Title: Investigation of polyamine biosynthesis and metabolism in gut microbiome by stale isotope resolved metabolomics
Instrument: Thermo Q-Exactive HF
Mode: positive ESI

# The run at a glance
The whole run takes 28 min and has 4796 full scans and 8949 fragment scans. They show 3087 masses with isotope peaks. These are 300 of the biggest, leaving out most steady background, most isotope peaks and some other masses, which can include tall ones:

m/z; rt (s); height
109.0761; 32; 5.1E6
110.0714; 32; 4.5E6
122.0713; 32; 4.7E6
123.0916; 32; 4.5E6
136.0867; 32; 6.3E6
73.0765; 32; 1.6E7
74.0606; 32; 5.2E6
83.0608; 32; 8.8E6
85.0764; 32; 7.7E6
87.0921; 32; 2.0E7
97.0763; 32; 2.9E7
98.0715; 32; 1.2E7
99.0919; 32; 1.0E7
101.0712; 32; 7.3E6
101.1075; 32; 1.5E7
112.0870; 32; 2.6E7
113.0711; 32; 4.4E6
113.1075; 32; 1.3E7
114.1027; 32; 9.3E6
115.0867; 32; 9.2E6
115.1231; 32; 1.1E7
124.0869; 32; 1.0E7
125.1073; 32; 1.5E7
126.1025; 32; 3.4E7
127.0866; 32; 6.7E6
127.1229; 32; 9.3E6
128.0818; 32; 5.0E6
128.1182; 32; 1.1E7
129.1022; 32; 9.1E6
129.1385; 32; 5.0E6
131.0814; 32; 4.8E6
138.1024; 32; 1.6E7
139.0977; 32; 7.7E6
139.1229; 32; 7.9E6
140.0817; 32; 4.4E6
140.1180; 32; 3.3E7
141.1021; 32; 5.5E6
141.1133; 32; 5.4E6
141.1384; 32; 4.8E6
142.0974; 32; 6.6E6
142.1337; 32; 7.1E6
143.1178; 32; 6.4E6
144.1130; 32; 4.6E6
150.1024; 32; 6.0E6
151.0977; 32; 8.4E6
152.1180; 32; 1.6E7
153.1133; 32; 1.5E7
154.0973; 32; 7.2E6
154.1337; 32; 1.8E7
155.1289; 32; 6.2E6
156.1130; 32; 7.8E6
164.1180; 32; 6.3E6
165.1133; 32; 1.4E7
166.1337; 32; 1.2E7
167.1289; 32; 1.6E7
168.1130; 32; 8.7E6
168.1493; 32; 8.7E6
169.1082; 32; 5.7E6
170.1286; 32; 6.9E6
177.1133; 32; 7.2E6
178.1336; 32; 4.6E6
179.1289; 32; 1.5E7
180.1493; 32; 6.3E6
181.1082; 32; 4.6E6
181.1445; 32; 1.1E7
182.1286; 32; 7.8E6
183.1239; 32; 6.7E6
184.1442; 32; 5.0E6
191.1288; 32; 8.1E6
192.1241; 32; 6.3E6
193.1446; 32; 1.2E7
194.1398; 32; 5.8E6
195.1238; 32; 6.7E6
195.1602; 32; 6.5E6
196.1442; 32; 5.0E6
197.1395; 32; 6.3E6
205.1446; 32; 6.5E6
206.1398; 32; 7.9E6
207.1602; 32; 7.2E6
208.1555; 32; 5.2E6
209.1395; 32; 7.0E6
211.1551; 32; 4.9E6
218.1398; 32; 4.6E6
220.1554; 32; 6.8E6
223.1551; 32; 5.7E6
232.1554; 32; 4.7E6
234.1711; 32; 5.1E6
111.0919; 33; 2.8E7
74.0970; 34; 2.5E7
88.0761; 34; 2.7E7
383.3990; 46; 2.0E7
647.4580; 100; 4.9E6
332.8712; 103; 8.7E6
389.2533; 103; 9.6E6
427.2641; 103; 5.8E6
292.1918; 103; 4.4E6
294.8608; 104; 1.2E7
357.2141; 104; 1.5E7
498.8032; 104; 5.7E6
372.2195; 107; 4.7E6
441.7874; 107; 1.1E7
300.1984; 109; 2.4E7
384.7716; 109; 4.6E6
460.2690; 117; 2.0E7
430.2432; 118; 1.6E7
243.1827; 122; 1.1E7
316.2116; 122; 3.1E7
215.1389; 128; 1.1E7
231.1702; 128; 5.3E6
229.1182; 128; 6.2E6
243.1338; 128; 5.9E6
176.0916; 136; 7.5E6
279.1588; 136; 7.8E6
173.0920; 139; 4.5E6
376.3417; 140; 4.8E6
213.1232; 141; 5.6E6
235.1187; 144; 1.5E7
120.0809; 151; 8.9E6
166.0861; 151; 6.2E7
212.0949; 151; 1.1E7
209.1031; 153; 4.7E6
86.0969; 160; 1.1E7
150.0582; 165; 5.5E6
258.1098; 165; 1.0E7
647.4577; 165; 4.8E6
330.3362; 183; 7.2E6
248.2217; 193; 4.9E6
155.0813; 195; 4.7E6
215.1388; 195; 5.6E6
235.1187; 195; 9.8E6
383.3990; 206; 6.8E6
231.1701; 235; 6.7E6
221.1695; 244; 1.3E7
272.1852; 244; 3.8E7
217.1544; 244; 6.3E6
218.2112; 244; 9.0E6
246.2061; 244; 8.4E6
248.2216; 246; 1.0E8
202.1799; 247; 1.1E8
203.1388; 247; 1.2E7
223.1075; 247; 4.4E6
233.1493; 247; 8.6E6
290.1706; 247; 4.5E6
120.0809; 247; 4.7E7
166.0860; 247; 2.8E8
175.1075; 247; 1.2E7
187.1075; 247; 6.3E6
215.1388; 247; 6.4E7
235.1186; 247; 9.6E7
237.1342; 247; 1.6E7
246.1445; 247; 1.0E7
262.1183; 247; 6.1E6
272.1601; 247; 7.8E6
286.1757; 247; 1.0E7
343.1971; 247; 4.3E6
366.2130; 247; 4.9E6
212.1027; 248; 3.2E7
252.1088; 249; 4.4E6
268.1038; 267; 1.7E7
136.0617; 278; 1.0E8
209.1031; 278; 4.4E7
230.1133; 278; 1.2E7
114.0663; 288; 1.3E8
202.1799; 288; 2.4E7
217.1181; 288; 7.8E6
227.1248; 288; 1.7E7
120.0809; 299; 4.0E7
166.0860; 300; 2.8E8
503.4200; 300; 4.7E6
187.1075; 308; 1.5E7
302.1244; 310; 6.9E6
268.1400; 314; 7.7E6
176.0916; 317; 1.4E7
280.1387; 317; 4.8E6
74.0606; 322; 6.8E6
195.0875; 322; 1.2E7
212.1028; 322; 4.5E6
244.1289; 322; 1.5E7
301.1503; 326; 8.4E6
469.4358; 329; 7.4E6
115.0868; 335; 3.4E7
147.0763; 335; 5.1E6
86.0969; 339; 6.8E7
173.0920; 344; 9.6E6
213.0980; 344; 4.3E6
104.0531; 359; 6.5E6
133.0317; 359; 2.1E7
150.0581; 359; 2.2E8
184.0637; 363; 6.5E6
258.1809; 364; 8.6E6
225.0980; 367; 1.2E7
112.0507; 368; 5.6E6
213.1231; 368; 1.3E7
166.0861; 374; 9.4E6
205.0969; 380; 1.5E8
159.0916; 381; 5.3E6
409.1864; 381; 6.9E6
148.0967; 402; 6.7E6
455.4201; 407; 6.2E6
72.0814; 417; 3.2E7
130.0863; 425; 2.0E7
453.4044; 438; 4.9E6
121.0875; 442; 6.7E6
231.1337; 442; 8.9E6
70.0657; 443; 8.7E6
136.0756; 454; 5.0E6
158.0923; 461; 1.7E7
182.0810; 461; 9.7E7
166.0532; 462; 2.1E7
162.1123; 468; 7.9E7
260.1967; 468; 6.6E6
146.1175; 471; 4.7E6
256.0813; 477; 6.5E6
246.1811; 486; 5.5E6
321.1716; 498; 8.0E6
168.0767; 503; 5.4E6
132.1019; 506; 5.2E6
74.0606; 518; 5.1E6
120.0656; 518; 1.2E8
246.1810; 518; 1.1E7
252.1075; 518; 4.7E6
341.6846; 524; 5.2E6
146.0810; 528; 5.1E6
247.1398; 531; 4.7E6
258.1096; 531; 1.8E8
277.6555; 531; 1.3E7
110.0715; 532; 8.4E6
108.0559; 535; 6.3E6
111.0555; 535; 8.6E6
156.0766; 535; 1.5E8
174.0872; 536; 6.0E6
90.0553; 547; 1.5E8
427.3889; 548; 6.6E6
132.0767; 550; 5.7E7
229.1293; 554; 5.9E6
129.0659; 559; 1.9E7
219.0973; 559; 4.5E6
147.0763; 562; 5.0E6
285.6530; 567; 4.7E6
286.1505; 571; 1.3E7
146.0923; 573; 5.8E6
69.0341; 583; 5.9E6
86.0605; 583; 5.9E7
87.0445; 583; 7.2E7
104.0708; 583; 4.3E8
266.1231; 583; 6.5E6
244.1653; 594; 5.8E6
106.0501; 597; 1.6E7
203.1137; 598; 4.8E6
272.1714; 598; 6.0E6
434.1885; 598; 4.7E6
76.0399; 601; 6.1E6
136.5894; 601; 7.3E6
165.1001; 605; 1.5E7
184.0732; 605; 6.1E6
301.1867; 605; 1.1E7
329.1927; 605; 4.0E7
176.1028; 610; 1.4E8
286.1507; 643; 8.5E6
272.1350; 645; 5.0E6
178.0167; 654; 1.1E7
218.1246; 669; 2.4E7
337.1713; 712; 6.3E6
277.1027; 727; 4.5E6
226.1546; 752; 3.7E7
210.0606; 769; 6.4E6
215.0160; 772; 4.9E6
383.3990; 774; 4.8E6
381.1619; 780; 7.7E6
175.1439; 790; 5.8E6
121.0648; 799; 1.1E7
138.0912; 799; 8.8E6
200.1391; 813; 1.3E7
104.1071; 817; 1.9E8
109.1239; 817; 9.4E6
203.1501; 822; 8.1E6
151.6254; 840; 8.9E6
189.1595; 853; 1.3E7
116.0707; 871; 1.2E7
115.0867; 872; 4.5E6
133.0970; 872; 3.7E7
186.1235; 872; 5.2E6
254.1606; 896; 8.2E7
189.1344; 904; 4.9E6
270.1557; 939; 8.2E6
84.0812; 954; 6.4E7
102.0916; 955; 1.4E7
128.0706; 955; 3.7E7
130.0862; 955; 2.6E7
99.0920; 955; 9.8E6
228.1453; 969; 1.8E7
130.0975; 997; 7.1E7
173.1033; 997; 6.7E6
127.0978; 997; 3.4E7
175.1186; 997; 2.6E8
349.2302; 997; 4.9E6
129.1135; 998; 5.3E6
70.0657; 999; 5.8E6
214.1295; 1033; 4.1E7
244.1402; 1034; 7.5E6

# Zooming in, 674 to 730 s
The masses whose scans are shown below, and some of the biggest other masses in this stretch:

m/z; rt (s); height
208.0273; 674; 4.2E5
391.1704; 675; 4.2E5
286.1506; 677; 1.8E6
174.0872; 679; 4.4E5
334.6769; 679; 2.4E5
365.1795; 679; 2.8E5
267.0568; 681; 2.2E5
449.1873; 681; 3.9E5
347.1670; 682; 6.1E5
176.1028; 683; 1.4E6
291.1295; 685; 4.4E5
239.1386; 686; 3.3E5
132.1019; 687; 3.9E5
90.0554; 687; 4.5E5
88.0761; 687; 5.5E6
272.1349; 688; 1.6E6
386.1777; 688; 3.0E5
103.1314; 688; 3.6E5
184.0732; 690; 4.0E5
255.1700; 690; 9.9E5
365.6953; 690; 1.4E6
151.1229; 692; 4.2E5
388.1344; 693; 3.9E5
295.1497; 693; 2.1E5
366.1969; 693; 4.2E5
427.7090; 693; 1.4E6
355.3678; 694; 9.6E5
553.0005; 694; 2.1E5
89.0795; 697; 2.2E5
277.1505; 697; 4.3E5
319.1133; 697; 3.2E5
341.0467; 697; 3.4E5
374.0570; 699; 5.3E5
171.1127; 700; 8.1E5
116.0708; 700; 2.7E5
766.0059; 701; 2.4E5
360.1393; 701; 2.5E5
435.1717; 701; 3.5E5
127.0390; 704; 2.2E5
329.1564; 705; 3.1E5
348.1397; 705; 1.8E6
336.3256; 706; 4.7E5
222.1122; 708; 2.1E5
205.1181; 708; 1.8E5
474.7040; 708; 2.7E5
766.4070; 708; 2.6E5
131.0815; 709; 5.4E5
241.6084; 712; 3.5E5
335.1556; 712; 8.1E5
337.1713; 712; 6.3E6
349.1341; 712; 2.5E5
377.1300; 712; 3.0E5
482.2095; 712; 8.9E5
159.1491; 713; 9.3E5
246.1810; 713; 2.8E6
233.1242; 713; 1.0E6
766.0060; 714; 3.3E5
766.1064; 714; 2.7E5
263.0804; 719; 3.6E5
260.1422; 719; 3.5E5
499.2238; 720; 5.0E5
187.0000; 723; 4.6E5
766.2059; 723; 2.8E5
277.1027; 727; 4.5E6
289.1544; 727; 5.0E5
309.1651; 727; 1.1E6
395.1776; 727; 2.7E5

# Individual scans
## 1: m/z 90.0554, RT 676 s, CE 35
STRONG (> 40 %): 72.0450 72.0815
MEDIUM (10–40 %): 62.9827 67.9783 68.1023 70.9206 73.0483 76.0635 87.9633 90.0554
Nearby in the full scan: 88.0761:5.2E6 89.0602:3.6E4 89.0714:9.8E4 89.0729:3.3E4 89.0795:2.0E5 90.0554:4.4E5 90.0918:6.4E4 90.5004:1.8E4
Composition C3H8NO2+; not identified further.

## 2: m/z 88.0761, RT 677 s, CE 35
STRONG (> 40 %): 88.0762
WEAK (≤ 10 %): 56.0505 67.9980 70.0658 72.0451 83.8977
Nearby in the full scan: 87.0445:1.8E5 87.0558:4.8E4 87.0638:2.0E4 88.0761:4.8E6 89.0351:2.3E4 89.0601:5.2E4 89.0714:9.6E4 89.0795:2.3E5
Precursor loses H2O to 70.0658, CH4O to 56.0505. Fragments with one fitting formula: 72.0451 C3H6NO+, 70.0658 C4H8N+. Commonly read as 70.0658 (proline immonium), though other structures fit. Formula: undetermined. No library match.

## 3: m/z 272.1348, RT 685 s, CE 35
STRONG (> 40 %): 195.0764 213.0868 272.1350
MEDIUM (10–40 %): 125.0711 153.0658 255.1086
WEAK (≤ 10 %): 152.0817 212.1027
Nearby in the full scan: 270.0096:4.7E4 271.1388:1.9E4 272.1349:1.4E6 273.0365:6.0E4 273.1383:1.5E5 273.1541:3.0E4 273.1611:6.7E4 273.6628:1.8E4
Ion C10H18N5O4+, likely [M+H]+ of C10H17N5O4; structure open. Class: Carboxylic acids and derivatives.
Chance of each structure for C10H17N5O4 [M+H]+:
cyclo(L-arginyl-aspartyl), N=C(N)NCCCC1NC(=O)C(CC(=O)O)NC1=O (0.30)
other (0.70)
Annotated peaks:
125.0711: C6H9N2O+ loss of C4H9N3O3
152.0817: C7H10N3O+ loss of C3H8N2O3
153.0658: C7H9N2O2+ loss of C3H9N3O2
195.0764: C9H11N2O3+ loss of CH7N3O
212.1027: C9H14N3O3+ loss of CH4N2O
213.0868: C9H13N2O4+ loss of CH5N3
255.1086: C10H15N4O4+ loss of NH3
272.1350: C10H18N5O4+ precursor

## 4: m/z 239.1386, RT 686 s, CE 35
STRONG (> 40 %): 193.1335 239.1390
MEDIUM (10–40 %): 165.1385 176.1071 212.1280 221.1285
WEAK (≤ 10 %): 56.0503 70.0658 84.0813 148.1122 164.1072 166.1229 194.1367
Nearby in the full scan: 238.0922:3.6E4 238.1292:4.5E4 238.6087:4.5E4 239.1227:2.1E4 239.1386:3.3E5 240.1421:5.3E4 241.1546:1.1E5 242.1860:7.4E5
Composition C12H19N2O3+; not identified further.
Chance of each structure for C12H18N2O3 [M+H]+:
O=C(O)C1C2CNCC(C2)C2CCCC(=O)N21 (0.04)
2-amino-6-(2-formyl-5-methylpyrrol-1-yl)hexanoic acid, Cc1ccc(C=O)n1CCCCC(N)C(=O)O (in silico) (0.04)
O=C(O)C1CC2(CN1)CC1(CCCC1)NC2=O (0.03)
other (0.89)
Annotated peaks:
56.0503: C3H6N+ loss of C9H13NO3
70.0658: C4H8N+ loss of C8H11NO3
84.0813: C5H10N+ loss of C7H9NO3
148.1122: C10H14N+ loss of C2H5NO3
164.1072: C10H14NO+ loss of C2H5NO2
165.1385: C10H17N2+ loss of C2H2O3
166.1229: C10H16NO+ loss of C2H3NO2
176.1071: C11H14NO+ loss of CH5NO2
193.1335: C11H17N2O+ loss of CH2O2
212.1280: C11H18NO3+ loss of HCN
221.1285: C12H17N2O2+ loss of H2O
239.1390: C12H19N2O3+ precursor

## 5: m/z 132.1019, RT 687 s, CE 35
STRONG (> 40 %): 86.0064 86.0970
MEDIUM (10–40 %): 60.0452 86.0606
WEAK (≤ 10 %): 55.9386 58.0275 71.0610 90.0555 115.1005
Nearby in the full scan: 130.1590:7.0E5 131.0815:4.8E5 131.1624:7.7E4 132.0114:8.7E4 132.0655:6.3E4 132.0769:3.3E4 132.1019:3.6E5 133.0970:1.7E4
Ion C6H14NO2+, likely [M+H]+ of C6H13NO2; structure open.
Chance of each structure for C6H13NO2 [M+H]+:
Leucine, CC(C)CC(N)C(=O)O (0.11)
2-(propylamino)propanoic acid, CCCNC(C)C(=O)O (0.04)
Isoleucine, CCC(C)C(N)C(=O)O (0.04)
other (0.81)
Annotated peaks:
60.0452: C2H6NO+ loss of C4H8O
86.0606: C4H8NO+ loss of C2H6O
86.0970: C5H12N+ loss of CH2O2
90.0555: C3H8NO2+ loss of C3H6

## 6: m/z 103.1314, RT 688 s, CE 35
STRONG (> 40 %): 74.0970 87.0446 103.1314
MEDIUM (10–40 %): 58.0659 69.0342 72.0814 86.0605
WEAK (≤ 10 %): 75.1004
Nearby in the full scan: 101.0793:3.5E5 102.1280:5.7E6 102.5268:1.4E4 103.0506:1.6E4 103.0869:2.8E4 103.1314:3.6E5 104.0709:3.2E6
Formula: undetermined. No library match.

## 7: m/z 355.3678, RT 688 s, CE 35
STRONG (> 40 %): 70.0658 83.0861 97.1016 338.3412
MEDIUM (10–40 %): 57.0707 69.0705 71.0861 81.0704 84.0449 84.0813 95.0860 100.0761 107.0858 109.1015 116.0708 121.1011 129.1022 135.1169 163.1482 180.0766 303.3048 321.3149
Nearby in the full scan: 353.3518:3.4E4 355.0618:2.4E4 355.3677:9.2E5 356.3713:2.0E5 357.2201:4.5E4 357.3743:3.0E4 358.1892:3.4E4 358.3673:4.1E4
Composition C22H47N2O+; not identified further.
Annotated peaks:
57.0707: C4H9+
69.0705: C5H9+
70.0658: C4H8N+
71.0861: C5H11+
81.0704: C6H9+
83.0861: C6H11+
84.0449: C4H6NO+
84.0813: C5H10N+
95.0860: C7H11+
97.1016: C7H13+
100.0761: C5H10NO+
107.0858: C8H11+
109.1015: C8H13+
121.1011: C9H13+
129.1022: C6H13N2O+
135.1169: C10H15+
163.1482: C12H19+
338.3412: C22H44NO+ loss of NH3

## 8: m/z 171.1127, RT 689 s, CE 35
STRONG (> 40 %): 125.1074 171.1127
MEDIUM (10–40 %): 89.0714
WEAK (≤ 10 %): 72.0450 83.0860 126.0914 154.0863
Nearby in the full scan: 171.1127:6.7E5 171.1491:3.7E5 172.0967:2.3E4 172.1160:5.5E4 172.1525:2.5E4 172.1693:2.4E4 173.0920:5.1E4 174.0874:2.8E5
Composition C8H15N2O2+; not identified further.
Annotated peaks:
72.0450: C3H6NO+ loss of C5H9NO
83.0860: C6H11+ loss of C2H4N2O2
89.0714: C3H9N2O+ loss of C5H6O
125.1074: C7H13N2+ loss of CH2O2
126.0914: C7H12NO+ loss of CH3NO
154.0863: C8H12NO2+ loss of NH3
171.1127: C8H15N2O2+ precursor

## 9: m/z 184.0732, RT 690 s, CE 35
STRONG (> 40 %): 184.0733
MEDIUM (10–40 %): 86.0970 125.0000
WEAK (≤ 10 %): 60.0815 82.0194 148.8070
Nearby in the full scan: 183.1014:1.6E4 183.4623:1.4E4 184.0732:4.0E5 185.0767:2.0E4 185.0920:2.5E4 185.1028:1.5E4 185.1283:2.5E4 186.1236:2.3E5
Phosphocholine, C[N+](C)(C)CCOP(=O)([O-])O; C5H15NO4P, [M]+. No standard was run.
Chance of each structure for C5H14NO4P [M]+:
Phosphocholine, C[N+](C)(C)CCOP(=O)([O-])O (0.96)
other (0.04)
Annotated peaks:
60.0815: C3H10N+ protonated trimethylamine
86.0970: C5H12N+ loss of H3PO4
125.0000: C2H6O4P+ loss of C3H9N
184.0733: C5H15NO4P+ precursor

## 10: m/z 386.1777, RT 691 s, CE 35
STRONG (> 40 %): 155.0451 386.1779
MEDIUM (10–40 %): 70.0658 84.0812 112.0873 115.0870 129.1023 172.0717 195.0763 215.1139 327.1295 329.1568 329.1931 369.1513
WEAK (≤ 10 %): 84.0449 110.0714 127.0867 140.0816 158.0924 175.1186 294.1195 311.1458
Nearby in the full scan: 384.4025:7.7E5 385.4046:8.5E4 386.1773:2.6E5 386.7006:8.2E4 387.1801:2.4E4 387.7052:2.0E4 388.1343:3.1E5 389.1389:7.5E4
Precursor loses C2H5NO2 to 311.1458. Fragments with one fitting formula: 172.0717 C6H10N3O3+, 158.0924 C6H12N3O2+, 155.0451 C6H7N2O3+, 140.0816 C6H10N3O+, 129.1023 C6H13N2O+, 127.0867 C6H11N2O+, 115.0870 C5H11N2O+, 112.0873 C5H10N3+, 110.0714 C5H8N3+, 84.0812 C5H10N+, 84.0449 C4H6NO+, 70.0658 C4H8N+. Commonly read as 84.0812 (lysine or pipecolate immonium), 84.0449 (glutamate or glutamine fragment), 70.0658 (proline immonium), though other structures fit. Formula: undetermined. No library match.

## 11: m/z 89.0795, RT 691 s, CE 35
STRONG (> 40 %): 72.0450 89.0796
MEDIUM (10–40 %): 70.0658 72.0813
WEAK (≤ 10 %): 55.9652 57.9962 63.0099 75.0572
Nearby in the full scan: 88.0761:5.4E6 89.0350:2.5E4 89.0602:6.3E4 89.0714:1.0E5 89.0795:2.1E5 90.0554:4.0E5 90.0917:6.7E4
Formula: undetermined. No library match. The spectrum may be mixed.

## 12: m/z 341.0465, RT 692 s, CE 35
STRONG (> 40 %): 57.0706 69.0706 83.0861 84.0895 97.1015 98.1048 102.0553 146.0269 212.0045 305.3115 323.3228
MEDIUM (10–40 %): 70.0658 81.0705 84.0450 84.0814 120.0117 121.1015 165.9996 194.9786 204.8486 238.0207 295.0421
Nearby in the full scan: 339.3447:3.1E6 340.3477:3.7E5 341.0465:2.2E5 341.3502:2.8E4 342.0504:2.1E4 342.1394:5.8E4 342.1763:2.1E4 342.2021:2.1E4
Ion C10H17N2O7S2+, likely [M+H]+ of C10H16N2O7S2; structure open. The spectrum may be mixed.
Chance of each structure for C10H16N2O7S2 [M+H]+:
NC(CCC(=O)NC(CSSCC(=O)O)C(=O)O)C(=O)O (in silico) (0.11)
other (0.89)
Annotated peaks:
57.0706: C4H9+
69.0706: C5H9+
70.0658: C4H8N+
81.0705: C6H9+
83.0861: C6H11+
84.0450: C4H6NO+
84.0814: C5H10N+
97.1015: C7H13+
102.0553: C4H8NO2+
120.0117: C3H6NO2S+
121.1015: C9H13+
146.0269: C5H8NO2S+ loss of C5H9NO5S
194.9786: C5H7O4S2+ loss of C5H10N2O3
212.0045: C5H10NO4S2+ loss of C5H7NO3
238.0207: C7H12NO4S2+ loss of C3H5NO3
295.0421: C9H15N2O5S2+ loss of CH2O2

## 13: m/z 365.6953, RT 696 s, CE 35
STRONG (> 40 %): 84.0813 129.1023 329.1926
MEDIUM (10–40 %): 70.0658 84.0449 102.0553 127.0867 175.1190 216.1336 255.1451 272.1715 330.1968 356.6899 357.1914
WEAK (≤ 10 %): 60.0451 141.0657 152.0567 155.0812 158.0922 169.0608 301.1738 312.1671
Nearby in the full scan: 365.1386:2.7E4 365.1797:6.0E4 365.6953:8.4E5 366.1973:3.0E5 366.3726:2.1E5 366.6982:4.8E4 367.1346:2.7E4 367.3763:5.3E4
Fragments with one fitting formula: 158.0922 C6H12N3O2+, 141.0657 C6H9N2O2+, 129.1023 C6H13N2O+, 127.0867 C6H11N2O+, 102.0553 C4H8NO2+, 84.0813 C5H10N+, 84.0449 C4H6NO+, 70.0658 C4H8N+, 60.0451 C2H6NO+. Commonly read as 84.0813 (lysine or pipecolate immonium), 84.0449 (glutamate or glutamine fragment), 70.0658 (proline immonium), though other structures fit. Formula: undetermined. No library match.

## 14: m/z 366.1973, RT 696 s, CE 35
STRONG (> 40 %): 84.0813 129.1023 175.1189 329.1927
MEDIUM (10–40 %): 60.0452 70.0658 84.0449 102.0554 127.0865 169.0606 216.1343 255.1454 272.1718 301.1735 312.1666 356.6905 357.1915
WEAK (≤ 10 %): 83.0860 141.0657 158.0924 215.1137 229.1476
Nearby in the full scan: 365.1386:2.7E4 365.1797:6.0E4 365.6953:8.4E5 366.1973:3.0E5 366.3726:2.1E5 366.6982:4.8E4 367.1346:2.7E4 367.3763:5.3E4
Fragments with one fitting formula: 158.0924 C6H12N3O2+, 141.0657 C6H9N2O2+, 129.1023 C6H13N2O+, 102.0554 C4H8NO2+, 84.0813 C5H10N+, 84.0449 C4H6NO+, 83.0860 C6H11+, 70.0658 C4H8N+, 60.0452 C2H6NO+. Commonly read as 84.0813 (lysine or pipecolate immonium), 84.0449 (glutamate or glutamine fragment), 70.0658 (proline immonium), though other structures fit. Formula: undetermined. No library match. The spectrum may be mixed.

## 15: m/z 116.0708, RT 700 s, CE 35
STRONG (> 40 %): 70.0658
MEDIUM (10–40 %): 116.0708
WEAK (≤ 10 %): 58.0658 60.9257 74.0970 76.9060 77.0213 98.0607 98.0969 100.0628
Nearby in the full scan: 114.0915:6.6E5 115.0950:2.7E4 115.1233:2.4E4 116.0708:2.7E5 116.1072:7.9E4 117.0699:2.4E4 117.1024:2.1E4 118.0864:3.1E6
Likely Proline, O=C(O)C1CCCN1 or a close isomer (C5H9NO2, [M+H]+). Class: Carboxylic acids and derivatives.
Chance of each structure for C5H9NO2 [M+H]+:
Proline, O=C(O)C1CCCN1 (0.38)
2-(prop-1-enylamino)acetic acid, CC=CNCC(=O)O (0.03)
other (0.59)
Annotated peaks:
58.0658: C3H8N+ loss of C2H2O2
70.0658: C4H8N+ loss of CH2O2
98.0607: C5H8NO+ loss of H2O
116.0708: C5H10NO2+ precursor

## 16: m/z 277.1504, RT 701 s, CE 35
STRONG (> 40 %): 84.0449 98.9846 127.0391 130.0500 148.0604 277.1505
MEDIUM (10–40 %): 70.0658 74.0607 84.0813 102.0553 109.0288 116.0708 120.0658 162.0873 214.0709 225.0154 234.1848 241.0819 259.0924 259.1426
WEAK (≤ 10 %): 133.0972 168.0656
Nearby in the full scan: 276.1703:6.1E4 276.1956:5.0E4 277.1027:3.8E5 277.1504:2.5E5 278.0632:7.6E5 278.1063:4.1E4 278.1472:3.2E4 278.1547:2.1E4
Ion formula probably C10H21N4O5+. The spectrum may be mixed.
Chance of each structure for C10H20N4O5 [M+H]+:
CC(O)C(NC(=N)NCCCC(N)C(=O)O)C(=O)O (in silico) (0.16)
other (0.84)
Annotated peaks:
70.0658: C4H8N+
74.0607: C3H8NO+
84.0449: C4H6NO+ loss of C6H15N3O4
84.0813: C5H10N+ loss of C5H11N3O5
102.0553: C4H8NO2+ loss of C6H13N3O3
109.0288: C6H5O2+
116.0708: C5H10NO2+ loss of C5H11N3O3
120.0658: C4H10NO3+ loss of C6H11N3O2
127.0391: C6H7O3+ loss of C4H14N4O2
130.0500: C5H8NO3+ loss of C5H13N3O2
133.0972: C5H13N2O2+ loss of C5H8N2O3
148.0604: C5H10NO4+ loss of C5H11N3O
162.0873: C5H12N3O3+ loss of C5H9NO2
168.0656: C8H10NO3+
277.1505: C10H21N4O5+ precursor

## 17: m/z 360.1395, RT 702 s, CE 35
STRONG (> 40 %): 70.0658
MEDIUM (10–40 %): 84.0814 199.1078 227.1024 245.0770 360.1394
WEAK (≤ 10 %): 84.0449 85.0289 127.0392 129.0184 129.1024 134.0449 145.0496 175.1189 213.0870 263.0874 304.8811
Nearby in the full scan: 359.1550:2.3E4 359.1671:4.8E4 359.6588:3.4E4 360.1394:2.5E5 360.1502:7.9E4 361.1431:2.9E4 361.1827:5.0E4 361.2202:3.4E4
[M+H]+ of C14H21N3O8; a weak lead is Pro-Glu-Asp, O=C(O)CCC(NC(=O)C1CCCN1)C(=O)NC(CC(=O)O)C(=O)O or something close to it. Class: Peptidomimetics.
Chance of each structure for C14H21N3O8 [M+H]+:
Pro-Glu-Asp, O=C(O)CCC(NC(=O)C1CCCN1)C(=O)NC(CC(=O)O)C(=O)O (0.26)
other (0.74)
Annotated peaks:
70.0658: C4H8N+
84.0449: C4H6NO+
84.0814: C5H10N+
85.0289: C4H5O2+
127.0392: C6H7O3+
129.0184: C5H5O4+
129.1024: C6H13N2O+
134.0449: C4H8NO4+
145.0496: C6H9O4+
199.1078: C9H15N2O3+ loss of C5H7NO5
213.0870: C9H13N2O4+ loss of C5H9NO4
227.1024: C10H15N2O4+ loss of C4H7NO4
245.0770: C9H13N2O6+ loss of C5H9NO2
263.0874: C9H15N2O7+ loss of C5H7NO
360.1394: C14H22N3O8+ precursor

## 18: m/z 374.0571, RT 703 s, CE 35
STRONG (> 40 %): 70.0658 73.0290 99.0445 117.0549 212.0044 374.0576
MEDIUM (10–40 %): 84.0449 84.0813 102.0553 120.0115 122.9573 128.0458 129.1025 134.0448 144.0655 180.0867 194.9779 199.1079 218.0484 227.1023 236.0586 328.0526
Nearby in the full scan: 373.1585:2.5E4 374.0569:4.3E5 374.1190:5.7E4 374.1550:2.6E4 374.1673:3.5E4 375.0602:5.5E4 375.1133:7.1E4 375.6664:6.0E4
Ion C11H20NO9S2+, likely [M+H]+ of C11H19NO9S2; structure open.
Chance of each structure for C11H19NO9S2 [M+H]+:
O=C(O)CSSCC(NCC(=O)C(O)C(O)C(O)CO)C(=O)O (in silico) (0.21)
other (0.79)
Annotated peaks:
70.0658: C4H8N+
73.0290: C3H5O2+
84.0449: C4H6NO+
84.0813: C5H10N+
99.0445: C5H7O2+
102.0553: C4H8NO2+
117.0549: C5H9O3+
120.0115: C3H6NO2S+
122.9573: C2H3O2S2+
134.0448: C4H8NO4+
144.0655: C6H10NO3+
180.0867: C6H14NO5+ loss of C5H6O4S2
218.0484: C8H12NO4S+ loss of C3H8O5S
236.0586: C8H14NO5S+ loss of C3H6O4S
328.0526: C10H18NO7S2+ loss of CH2O2
374.0576: C11H20NO9S2+ precursor

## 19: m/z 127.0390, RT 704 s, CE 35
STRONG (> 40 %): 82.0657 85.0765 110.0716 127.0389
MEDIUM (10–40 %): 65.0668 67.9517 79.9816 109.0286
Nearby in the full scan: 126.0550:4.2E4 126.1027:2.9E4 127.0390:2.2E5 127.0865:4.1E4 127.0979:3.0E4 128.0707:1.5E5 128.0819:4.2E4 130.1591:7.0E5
Ion formula probably C6H7O3+. A better scan would help confirm this.

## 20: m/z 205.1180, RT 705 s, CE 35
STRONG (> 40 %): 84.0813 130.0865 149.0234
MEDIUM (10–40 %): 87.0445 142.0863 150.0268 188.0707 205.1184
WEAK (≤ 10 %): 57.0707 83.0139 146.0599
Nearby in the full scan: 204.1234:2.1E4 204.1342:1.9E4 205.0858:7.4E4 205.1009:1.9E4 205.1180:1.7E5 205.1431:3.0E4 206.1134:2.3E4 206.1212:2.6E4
Ion C8H17N2O4+, likely [M+H]+ of C8H16N2O4; structure open. Class: Carboxylic acids and derivatives.
Chance of each structure for C8H16N2O4 [M+H]+:
CML - carboxymethyl lysine, NC(CCCCNCC(=O)O)C(=O)O (0.26)
other (0.74)
Annotated peaks:
57.0707: C4H9+ loss of C4H8N2O4
83.0139: C4H3O2+
84.0813: C5H10N+ loss of C3H7NO4
87.0445: C4H7O2+ loss of C4H10N2O2
130.0865: C6H12NO2+ loss of C2H5NO2
142.0863: C7H12NO2+ loss of CH5NO2
205.1184: C8H17N2O4+ precursor

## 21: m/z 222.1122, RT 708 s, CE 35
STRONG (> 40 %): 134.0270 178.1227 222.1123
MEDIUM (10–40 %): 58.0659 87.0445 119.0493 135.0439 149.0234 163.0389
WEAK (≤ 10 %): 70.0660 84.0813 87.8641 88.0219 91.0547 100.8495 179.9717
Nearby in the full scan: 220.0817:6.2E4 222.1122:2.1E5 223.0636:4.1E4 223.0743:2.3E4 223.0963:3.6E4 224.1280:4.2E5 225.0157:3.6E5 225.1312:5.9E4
Composition C12H16NO3+; not identified further. A better scan would help confirm this.
Annotated peaks:
58.0659: C3H8N+ loss of C9H8O3
70.0660: C4H8N+ loss of C8H8O3
84.0813: C5H10N+ loss of C7H6O3
87.0445: C4H7O2+ loss of C8H9NO
91.0547: C7H7+ loss of C5H9NO3
119.0493: C8H7O+ loss of C4H9NO2
135.0439: C8H7O2+ loss of C4H9NO
149.0234: C8H5O3+ loss of C4H11N
163.0389: C9H7O3+ loss of C3H9N
178.1227: C11H16NO+ loss of CO2
222.1123: C12H16NO3+ precursor

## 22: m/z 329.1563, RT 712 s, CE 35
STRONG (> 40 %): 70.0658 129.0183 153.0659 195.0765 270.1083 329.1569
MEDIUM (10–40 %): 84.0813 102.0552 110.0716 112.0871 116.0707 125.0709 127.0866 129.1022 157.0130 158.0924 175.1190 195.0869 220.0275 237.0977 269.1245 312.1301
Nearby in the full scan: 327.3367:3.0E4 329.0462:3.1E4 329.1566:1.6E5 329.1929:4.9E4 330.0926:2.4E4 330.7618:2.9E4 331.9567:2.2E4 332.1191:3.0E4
Ion formula probably C12H21N6O5+.
Annotated peaks:
70.0658: C4H8N+
84.0813: C5H10N+
102.0552: C4H8NO2+
110.0716: C5H8N3+
112.0871: C5H10N3+
116.0707: C5H10NO2+
125.0709: C6H9N2O+
127.0866: C6H11N2O+
129.0183: C5H5O4+
129.1022: C6H13N2O+
153.0659: C7H9N2O2+ loss of C5H12N4O3
157.0130: C6H5O5+ loss of C6H16N6
158.0924: C6H12N3O2+ loss of C6H9N3O3
175.1190: C6H15N4O2+ loss of C6H6N2O3
195.0765: C9H11N2O3+ loss of C3H10N4O2
269.1245: C11H17N4O4+ loss of CH4N2O
270.1083: C11H16N3O5+ loss of CH5N3
312.1301: C12H18N5O5+ loss of NH3
329.1569: C12H21N6O5+ precursor

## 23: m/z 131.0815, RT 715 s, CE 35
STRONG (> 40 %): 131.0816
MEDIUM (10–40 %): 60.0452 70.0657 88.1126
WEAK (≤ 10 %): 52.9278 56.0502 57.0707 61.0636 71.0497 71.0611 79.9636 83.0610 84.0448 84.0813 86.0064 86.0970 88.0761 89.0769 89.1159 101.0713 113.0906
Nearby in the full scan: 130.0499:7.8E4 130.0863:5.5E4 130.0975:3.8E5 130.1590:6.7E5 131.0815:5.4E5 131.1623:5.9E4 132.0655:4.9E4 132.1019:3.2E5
Ion formula probably C5H11N2O2+.
Annotated peaks:
56.0502: C3H6N+ loss of C2H5NO2
57.0707: C4H9+ loss of CH2N2O2
60.0452: C2H6NO+ loss of C3H5NO
70.0657: C4H8N+ loss of CH3NO2
71.0497: C4H7O+ loss of CH4N2O
71.0611: C3H7N2+ loss of C2H4O2
83.0610: C4H7N2+ loss of CH4O2
84.0448: C4H6NO+ loss of CH5NO
88.0761: C4H10NO+ loss of HNCO
101.0713: C4H9N2O+ loss of CH2O
131.0816: C5H11N2O2+ precursor

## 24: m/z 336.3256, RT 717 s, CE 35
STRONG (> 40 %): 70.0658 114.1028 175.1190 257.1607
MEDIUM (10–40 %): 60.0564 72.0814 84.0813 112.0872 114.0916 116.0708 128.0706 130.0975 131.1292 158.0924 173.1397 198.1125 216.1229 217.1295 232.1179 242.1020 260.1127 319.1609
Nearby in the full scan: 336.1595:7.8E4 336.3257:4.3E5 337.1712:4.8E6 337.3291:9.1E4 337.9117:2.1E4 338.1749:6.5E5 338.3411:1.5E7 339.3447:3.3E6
Ion formula probably C22H42NO+. This spectrum alone may not be enough to confirm it. Some main peaks are unassigned, so the spectrum may be mixed.

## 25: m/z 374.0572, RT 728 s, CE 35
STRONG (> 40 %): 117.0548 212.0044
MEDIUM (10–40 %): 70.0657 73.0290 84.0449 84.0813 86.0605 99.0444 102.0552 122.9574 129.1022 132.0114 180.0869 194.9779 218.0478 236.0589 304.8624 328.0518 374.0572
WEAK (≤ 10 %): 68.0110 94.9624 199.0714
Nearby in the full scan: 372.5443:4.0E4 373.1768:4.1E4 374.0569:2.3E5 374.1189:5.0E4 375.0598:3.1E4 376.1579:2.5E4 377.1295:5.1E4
Ion C11H20NO9S2+, likely [M+H]+ of C11H19NO9S2; structure open.
Chance of each structure for C11H19NO9S2 [M+H]+:
O=C(O)CSSCC(NCC(=O)C(O)C(O)C(O)CO)C(=O)O (in silico) (0.21)
other (0.79)
Annotated peaks:
70.0657: C4H8N+
73.0290: C3H5O2+
84.0449: C4H6NO+
84.0813: C5H10N+
86.0605: C4H8NO+
94.9624: CH3OS2+
99.0444: C5H7O2+
102.0552: C4H8NO2+
117.0548: C5H9O3+
122.9574: C2H3O2S2+
132.0114: C4H6NO2S+
180.0869: C6H14NO5+ loss of C5H6O4S2
218.0478: C8H12NO4S+ loss of C3H8O5S
236.0589: C8H14NO5S+ loss of C3H6O4S
328.0518: C10H18NO7S2+ loss of CH2O2
374.0572: C11H20NO9S2+ precursor

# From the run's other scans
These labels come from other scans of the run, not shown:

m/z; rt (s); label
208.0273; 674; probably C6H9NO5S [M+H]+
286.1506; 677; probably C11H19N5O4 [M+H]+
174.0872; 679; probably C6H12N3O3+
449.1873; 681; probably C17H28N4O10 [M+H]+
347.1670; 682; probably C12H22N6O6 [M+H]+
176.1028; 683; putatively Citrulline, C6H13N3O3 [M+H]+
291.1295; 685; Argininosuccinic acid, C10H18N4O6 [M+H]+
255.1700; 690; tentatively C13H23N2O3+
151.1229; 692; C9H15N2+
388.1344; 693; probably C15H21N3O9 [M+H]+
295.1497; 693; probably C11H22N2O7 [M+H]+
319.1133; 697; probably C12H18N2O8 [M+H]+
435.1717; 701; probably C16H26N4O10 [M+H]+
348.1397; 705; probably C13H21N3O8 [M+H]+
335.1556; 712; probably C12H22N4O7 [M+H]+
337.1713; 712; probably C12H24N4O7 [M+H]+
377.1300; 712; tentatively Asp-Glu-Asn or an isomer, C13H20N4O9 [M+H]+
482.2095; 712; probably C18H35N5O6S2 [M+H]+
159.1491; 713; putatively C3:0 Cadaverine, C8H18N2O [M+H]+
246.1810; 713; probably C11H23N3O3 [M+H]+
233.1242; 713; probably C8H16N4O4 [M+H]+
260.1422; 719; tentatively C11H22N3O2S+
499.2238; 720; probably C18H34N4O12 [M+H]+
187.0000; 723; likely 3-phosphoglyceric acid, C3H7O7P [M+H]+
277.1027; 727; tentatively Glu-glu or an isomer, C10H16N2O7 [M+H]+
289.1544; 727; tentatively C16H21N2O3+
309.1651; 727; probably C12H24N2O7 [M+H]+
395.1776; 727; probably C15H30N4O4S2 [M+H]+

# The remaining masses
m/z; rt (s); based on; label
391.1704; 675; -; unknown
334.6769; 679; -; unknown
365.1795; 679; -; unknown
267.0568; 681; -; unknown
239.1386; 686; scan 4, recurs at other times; C12H19N2O3+ (perhaps background, or a peak's tail)
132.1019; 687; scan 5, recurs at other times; probably C6H13NO2 [M+H]+ (perhaps background, or a peak's tail)
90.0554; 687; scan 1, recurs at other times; probably C3H8NO2+ (perhaps background, or a peak's tail)
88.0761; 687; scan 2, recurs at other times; unknown (perhaps background, or a peak's tail)
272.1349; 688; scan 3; probably C10H17N5O4 [M+H]+
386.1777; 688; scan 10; unknown
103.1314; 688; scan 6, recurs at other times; unknown (perhaps background, or a peak's tail)
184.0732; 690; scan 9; Phosphocholine, C5H15NO4P [M]+
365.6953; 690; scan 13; unknown
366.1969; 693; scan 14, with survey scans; probably an isotope peak of 365.6953
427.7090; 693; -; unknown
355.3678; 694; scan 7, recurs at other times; C22H47N2O+ (perhaps background, or a peak's tail)
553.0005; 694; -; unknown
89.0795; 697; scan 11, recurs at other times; unknown (perhaps background, or a peak's tail)
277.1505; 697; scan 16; tentatively C10H21N4O5+ (the spectrum may be mixed)
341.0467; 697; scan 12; probably C10H16N2O7S2 [M+H]+ (the spectrum may be mixed)
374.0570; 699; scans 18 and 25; probably C11H19NO9S2 [M+H]+
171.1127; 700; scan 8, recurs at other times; C8H15N2O2+ (perhaps background, or a peak's tail)
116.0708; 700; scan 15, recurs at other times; likely Proline or an isomer, C5H9NO2 [M+H]+ (perhaps background, or a peak's tail)
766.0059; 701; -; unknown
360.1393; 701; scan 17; tentatively Pro-Glu-Asp or an isomer, C14H21N3O8 [M+H]+
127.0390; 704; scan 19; tentatively C6H7O3+
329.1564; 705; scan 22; tentatively C12H21N6O5+
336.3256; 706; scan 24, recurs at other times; tentatively C22H42NO+ (the spectrum may be mixed) (perhaps background, or a peak's tail)
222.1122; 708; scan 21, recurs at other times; probably C12H16NO3+ (perhaps background, or a peak's tail)
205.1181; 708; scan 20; probably C8H16N2O4 [M+H]+
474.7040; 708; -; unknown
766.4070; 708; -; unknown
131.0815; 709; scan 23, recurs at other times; tentatively C5H11N2O2+ (perhaps background, or a peak's tail)
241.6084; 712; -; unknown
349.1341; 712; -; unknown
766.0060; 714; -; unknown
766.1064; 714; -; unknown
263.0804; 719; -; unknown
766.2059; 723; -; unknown